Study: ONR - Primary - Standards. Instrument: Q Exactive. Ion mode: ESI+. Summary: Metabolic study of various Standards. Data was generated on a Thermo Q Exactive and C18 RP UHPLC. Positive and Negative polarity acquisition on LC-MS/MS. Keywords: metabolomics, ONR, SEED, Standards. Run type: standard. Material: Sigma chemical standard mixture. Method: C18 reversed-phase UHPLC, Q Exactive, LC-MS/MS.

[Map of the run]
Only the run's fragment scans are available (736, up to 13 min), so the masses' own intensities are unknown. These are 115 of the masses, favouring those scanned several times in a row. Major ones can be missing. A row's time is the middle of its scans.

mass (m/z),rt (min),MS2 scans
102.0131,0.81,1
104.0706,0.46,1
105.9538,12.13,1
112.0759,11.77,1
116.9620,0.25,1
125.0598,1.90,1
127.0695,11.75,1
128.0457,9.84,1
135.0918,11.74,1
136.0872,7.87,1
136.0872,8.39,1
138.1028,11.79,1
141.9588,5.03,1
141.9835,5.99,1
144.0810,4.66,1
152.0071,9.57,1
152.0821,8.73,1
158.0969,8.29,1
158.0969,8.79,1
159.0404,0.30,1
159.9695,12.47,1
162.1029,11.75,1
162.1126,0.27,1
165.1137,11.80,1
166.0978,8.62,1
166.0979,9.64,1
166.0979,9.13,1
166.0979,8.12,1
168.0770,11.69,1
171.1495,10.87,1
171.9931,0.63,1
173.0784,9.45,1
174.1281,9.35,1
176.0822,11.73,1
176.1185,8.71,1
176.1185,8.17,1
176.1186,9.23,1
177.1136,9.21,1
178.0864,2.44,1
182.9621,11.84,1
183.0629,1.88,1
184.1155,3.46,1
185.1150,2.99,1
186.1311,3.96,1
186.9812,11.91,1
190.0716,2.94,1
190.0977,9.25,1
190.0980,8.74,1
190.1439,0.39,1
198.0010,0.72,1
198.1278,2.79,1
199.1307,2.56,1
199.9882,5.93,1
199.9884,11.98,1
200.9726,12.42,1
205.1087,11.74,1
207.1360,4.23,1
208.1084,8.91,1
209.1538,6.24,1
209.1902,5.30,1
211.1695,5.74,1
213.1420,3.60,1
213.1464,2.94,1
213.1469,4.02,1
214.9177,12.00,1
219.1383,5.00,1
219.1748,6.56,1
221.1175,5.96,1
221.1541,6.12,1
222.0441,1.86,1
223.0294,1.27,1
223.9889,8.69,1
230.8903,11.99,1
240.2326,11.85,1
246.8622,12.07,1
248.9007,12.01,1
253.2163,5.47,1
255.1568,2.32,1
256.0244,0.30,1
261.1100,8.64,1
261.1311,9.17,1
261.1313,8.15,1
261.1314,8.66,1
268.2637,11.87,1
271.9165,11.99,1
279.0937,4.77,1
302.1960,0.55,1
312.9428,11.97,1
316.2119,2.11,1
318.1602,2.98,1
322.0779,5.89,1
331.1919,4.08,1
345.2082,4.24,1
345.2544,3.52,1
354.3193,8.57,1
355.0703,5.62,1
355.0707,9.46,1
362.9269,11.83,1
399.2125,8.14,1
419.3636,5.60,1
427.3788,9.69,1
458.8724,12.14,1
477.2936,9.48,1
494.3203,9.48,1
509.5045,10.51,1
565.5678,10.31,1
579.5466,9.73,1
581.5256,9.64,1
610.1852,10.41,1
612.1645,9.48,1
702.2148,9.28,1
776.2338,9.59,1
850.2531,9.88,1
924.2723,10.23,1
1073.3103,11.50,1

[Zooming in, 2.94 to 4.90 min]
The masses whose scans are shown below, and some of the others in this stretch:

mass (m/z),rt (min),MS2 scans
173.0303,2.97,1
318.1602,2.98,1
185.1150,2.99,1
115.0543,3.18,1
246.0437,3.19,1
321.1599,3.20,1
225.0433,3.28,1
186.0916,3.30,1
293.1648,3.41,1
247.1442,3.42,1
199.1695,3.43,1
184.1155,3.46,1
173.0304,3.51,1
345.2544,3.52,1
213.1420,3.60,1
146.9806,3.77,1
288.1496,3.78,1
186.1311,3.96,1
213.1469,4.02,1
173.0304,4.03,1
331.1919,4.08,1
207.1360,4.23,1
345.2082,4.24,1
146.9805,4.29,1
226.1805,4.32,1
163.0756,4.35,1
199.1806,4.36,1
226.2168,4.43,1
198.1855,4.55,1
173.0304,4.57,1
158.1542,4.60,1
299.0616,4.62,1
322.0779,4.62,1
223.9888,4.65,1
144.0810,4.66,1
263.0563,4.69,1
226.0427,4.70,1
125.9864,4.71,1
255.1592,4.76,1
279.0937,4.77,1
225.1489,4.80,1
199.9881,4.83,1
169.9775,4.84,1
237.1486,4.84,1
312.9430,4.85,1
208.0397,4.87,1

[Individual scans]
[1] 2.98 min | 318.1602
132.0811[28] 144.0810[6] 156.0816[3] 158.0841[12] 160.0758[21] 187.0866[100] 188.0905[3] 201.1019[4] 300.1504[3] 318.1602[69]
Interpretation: Best ion formula, uncertain: C20H20N3O+.
Fragment ions:
- 132.0811: C9H10N+ (C11H10N2O lost)
- 144.0810: C10H10N+ (C10H10N2O lost)
- 158.0841: C10H10N2+•
- 160.0758: C10H10NO+ (C10H10N2 lost)
- 187.0866: C11H11N2O+ (C9H9N lost)
- 318.1602: C20H20N3O+ precursor

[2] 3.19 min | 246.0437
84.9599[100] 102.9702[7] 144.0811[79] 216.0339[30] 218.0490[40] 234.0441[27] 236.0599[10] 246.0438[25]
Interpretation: Precursor loses CO to 218.0490, CH2O to 216.0339.

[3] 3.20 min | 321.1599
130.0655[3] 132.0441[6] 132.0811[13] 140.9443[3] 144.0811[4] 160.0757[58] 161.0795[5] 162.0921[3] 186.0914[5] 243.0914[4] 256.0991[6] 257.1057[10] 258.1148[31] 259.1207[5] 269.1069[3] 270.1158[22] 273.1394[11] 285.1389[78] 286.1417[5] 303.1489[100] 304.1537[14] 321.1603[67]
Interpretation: Tentatively OCCc1c(-c2[nH]c3ccccc3c2CCO)[nH]c2ccccc12 (C20H20N2O2, [M+H]+).
Candidates for C20H20N2O2 [M+H]+, with the chance of each:
- OCCc1c(-c2[nH]c3ccccc3c2CCO)[nH]c2ccccc12: 52%
- CC(O)(c1[nH]c2ccccc2c1CCO)c1c[nH]c2ccccc12 (in silico): 3%
- not listed: 45%
Fragment ions:
- 132.0441: C8H6NO+ (C12H15NO lost)
- 132.0811: C9H10N+ (C11H11NO2 lost)
- 144.0811: C10H10N+ (C10H11NO2 lost)
- 160.0757: C10H10NO+ (C10H11NO lost)
- 186.0914: C12H12NO+ (C8H9NO lost)
- 258.1148: C18H14N2+•
- 270.1158: C19H14N2+•
- 273.1394: C19H17N2+ (CH4O2 lost)
- 285.1389: C20H17N2+ (2 H2O lost)
- 303.1489: C20H19N2O+ (H2O lost)
- 321.1603: C20H21N2O2+ precursor

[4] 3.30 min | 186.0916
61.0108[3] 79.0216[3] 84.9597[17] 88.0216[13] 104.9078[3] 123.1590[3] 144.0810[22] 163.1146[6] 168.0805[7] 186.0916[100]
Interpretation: Best ion formula, uncertain: C12H12NO+. This ion alone may not settle the call.

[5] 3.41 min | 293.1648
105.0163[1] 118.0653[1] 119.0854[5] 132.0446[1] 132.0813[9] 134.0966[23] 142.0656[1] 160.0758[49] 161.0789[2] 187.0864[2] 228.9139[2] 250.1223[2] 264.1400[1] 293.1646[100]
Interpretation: Best ion formula, uncertain: C19H21N2O+.
Fragment ions:
- 119.0854: C9H11+ (C10H10N2O lost)
- 132.0813: C9H10N+ (C10H11NO lost)
- 134.0966: C9H12N+ (C10H9NO lost)
- 160.0758: C10H10NO+ (C9H11N lost)
- 293.1646: C19H21N2O+ precursor

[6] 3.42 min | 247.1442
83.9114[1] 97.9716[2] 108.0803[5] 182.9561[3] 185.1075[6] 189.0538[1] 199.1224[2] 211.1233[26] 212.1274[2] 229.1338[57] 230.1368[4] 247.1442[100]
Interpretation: The ion is C14H19N2O2+.
Fragment ions:
- 108.0803: C7H10N+ (C7H9NO2 lost)
- 185.1075: C12H13N2+ (C2H6O2 lost)
- 211.1233: C14H15N2+ (2 H2O lost)
- 229.1338: C14H17N2O+ (H2O lost)
- 247.1442: C14H19N2O2+ precursor

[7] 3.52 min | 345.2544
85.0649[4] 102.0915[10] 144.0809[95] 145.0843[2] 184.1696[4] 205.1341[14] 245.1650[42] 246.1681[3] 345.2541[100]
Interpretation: Ion C21H33N2O2+, likely [M+H]+ of C21H32N2O2; structure open.
Candidates for C21H32N2O2 [M+H]+, with the chance of each:
- CC1(C)CC(O)CC(C)(C)N1CCOCCc1c[nH]c2ccccc12 (in silico): 21%
- not listed: 79%
Fragment ions:
- 85.0649: C5H9O+
- 102.0915: C5H12NO+
- 144.0809: C10H10N+
- 205.1341: C12H17N2O+ (C9H16O lost)
- 245.1650: C15H21N2O+ (C6H12O lost)
- 345.2541: C21H33N2O2+ precursor

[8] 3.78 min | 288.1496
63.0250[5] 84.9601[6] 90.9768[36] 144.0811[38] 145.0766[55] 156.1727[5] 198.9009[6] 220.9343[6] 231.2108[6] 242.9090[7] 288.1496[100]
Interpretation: Best ion formula, uncertain: C19H18N3+.
Fragment ions:
- 144.0811: C10H10N+ (C9H8N2 lost)
- 145.0766: C9H9N2+ (C10H9N lost)
- 288.1496: C19H18N3+ precursor

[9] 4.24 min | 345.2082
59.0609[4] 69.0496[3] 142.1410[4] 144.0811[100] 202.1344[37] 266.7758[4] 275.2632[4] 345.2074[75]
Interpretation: Ion C22H25N4+, likely [M+H]+ of C22H24N4; structure open.
Candidates for C22H24N4 [M+H]+, with the chance of each:
- Cc1[nH]c2ccccc2c1CN1CCC(c2c[nH]c3ncccc23)CC1: 46%
- Cc1ccc2[nH]c(C3CCN(Cc4cn(C)c5ccccc45)C3)nc2c1: 17%
- not listed: 37%
Fragment ions:
- 144.0811: C10H10N+
- 202.1344: C12H16N3+ (C10H9N lost)
- 345.2074: C22H25N4+ precursor

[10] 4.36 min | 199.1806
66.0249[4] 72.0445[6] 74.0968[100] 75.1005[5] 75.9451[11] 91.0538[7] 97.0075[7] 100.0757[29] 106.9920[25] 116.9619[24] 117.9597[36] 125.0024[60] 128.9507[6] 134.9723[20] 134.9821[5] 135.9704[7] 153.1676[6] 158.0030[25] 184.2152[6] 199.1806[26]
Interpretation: Best ion formula, uncertain: C11H23N2O+. Much of the strong signal is not assigned to this ion.

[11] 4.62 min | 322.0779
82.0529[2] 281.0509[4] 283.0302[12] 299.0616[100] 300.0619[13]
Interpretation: Likely siloxane background ion.

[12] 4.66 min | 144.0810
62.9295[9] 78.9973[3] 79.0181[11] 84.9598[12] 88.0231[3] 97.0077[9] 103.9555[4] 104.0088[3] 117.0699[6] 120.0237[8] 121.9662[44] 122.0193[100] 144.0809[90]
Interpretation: Best ion formula, uncertain: C10H10N+. The call may need more than this one scan. Much of the strong signal is not assigned to this ion.

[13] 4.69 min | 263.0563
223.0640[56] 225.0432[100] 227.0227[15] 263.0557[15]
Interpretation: Likely siloxane background ion.

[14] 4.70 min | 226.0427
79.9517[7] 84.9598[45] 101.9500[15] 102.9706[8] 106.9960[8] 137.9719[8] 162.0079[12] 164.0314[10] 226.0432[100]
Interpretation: Likely inorganic or metal-containing ion.

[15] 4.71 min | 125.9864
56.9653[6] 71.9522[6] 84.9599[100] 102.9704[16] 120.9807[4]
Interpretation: Probably not a sample metabolite as such: calcium adduct ion, CaC3H4NO2+.

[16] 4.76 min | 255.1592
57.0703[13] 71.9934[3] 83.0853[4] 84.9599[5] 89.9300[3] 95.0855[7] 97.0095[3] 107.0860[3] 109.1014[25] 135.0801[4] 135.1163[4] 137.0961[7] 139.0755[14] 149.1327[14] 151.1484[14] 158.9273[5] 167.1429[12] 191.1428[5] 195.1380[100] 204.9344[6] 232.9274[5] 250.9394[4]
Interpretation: Ion C14H23O4+, likely [M+H]+ of C14H22O4; structure open.
Fragment ions:
- 57.0703: C4H9+ (C10H14O4 lost)
- 95.0855: C7H11+ (C7H12O4 lost)
- 109.1014: C8H13+ (C6H10O4 lost)
- 135.0801: C9H11O+ (C5H12O3 lost)
- 137.0961: C9H13O+ (C5H10O3 lost)
- 139.0755: C8H11O2+ (C6H12O2 lost)
- 149.1327: C11H17+ (C3H6O4 lost)
- 151.1484: C11H19+ (C3H4O4 lost)
- 167.1429: C11H19O+ (C3H4O3 lost)
- 191.1428: C13H19O+ (CH2O2 + H2O lost)
- 195.1380: C12H19O2+ (C2H4O2 lost)

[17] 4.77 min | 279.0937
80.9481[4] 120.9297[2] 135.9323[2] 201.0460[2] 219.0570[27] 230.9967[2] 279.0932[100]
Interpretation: Best ion formula, uncertain: C18H16OP+.

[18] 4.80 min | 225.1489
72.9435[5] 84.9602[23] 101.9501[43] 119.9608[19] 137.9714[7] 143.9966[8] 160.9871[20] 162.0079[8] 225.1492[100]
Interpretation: Best ion formula, uncertain: C13H21O3+. The call may need more than this one scan. Much of the strong signal is not assigned to this ion.

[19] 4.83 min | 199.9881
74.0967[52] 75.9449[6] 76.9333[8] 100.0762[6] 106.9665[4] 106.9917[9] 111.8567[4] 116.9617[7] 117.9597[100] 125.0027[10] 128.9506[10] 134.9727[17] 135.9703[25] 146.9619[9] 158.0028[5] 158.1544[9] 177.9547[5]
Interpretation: Likely inorganic or metal-containing ion.

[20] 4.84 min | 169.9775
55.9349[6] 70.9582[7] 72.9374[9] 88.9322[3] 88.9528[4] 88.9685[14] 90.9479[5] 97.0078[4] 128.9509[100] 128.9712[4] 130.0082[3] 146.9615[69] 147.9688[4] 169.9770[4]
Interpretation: Likely inorganic or metal-containing ion.

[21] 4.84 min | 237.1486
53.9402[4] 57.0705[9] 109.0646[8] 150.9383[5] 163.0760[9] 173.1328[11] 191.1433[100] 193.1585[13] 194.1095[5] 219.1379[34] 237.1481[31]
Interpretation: Ion C14H21O3+, likely [M+H]+ of C14H20O3; structure open.
Fragment ions:
- 57.0705: C4H9+ (C10H12O3 lost)
- 109.0646: C7H9O+ (C7H12O2 lost)
- 163.0760: C10H11O2+ (C4H10O lost)
- 173.1328: C13H17+ (CH2O2 + H2O lost)
- 191.1433: C13H19O+ (CH2O2 lost)
- 193.1585: C13H21O+ (CO2 lost)
- 219.1379: C14H19O2+ (H2O lost)
- 237.1481: C14H21O3+ precursor

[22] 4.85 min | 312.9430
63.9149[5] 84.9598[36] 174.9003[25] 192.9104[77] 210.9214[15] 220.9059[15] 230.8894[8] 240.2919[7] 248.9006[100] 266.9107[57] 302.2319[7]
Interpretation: Likely inorganic or metal-containing ion.

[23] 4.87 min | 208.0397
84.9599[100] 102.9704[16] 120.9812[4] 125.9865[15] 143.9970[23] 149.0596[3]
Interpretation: Probably not a sample metabolite as such: calcium adduct ion, CaC7H10N3O2+.

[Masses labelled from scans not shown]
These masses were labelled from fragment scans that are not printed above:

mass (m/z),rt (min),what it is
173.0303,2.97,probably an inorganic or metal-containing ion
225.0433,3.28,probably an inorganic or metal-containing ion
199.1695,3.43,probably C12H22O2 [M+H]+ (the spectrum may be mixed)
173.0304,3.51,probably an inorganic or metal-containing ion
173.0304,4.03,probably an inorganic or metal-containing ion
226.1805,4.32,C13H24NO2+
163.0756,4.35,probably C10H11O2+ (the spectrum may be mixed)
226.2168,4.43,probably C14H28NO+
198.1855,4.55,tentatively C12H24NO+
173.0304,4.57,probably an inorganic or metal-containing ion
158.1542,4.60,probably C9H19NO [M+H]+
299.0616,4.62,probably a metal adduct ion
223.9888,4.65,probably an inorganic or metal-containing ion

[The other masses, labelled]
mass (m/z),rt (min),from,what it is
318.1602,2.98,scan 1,tentatively C20H20N3O+
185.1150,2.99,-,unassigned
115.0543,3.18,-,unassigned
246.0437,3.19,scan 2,unassigned
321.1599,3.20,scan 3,"tentatively OCCc1c(-c2[nH]c3ccccc3c2CCO)[nH]c2ccccc12, C20H20N2O2 [M+H]+"
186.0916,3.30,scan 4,tentatively C12H12NO+
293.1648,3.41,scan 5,tentatively C19H21N2O+
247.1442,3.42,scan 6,C14H19N2O2+
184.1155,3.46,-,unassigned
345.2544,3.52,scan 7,probably C21H32N2O2 [M+H]+
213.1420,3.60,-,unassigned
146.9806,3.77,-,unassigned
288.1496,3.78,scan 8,tentatively C19H18N3+
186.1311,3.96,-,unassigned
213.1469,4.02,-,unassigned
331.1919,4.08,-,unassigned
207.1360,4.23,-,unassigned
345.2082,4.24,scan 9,probably C22H24N4 [M+H]+
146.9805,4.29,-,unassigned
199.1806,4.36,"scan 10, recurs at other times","tentatively C11H23N2O+ (the spectrum may be mixed) (perhaps background, or a peak's tail)"
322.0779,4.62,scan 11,probably a siloxane background ion
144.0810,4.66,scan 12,tentatively C10H10N+ (the spectrum may be mixed)
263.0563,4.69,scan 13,probably a siloxane background ion
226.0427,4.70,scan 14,probably an inorganic or metal-containing ion
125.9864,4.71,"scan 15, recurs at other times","probably a calcium adduct ion (perhaps background, or a peak's tail)"
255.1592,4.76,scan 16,probably C14H22O4 [M+H]+
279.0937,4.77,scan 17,tentatively C18H16OP+
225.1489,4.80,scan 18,tentatively C13H21O3+ (the spectrum may be mixed)
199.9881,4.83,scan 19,probably an inorganic or metal-containing ion
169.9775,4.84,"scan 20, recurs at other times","probably an inorganic or metal-containing ion (perhaps background, or a peak's tail)"
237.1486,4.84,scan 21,probably C14H20O3 [M+H]+
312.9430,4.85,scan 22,probably an inorganic or metal-containing ion
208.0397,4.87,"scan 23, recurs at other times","probably a calcium adduct ion (perhaps background, or a peak's tail)"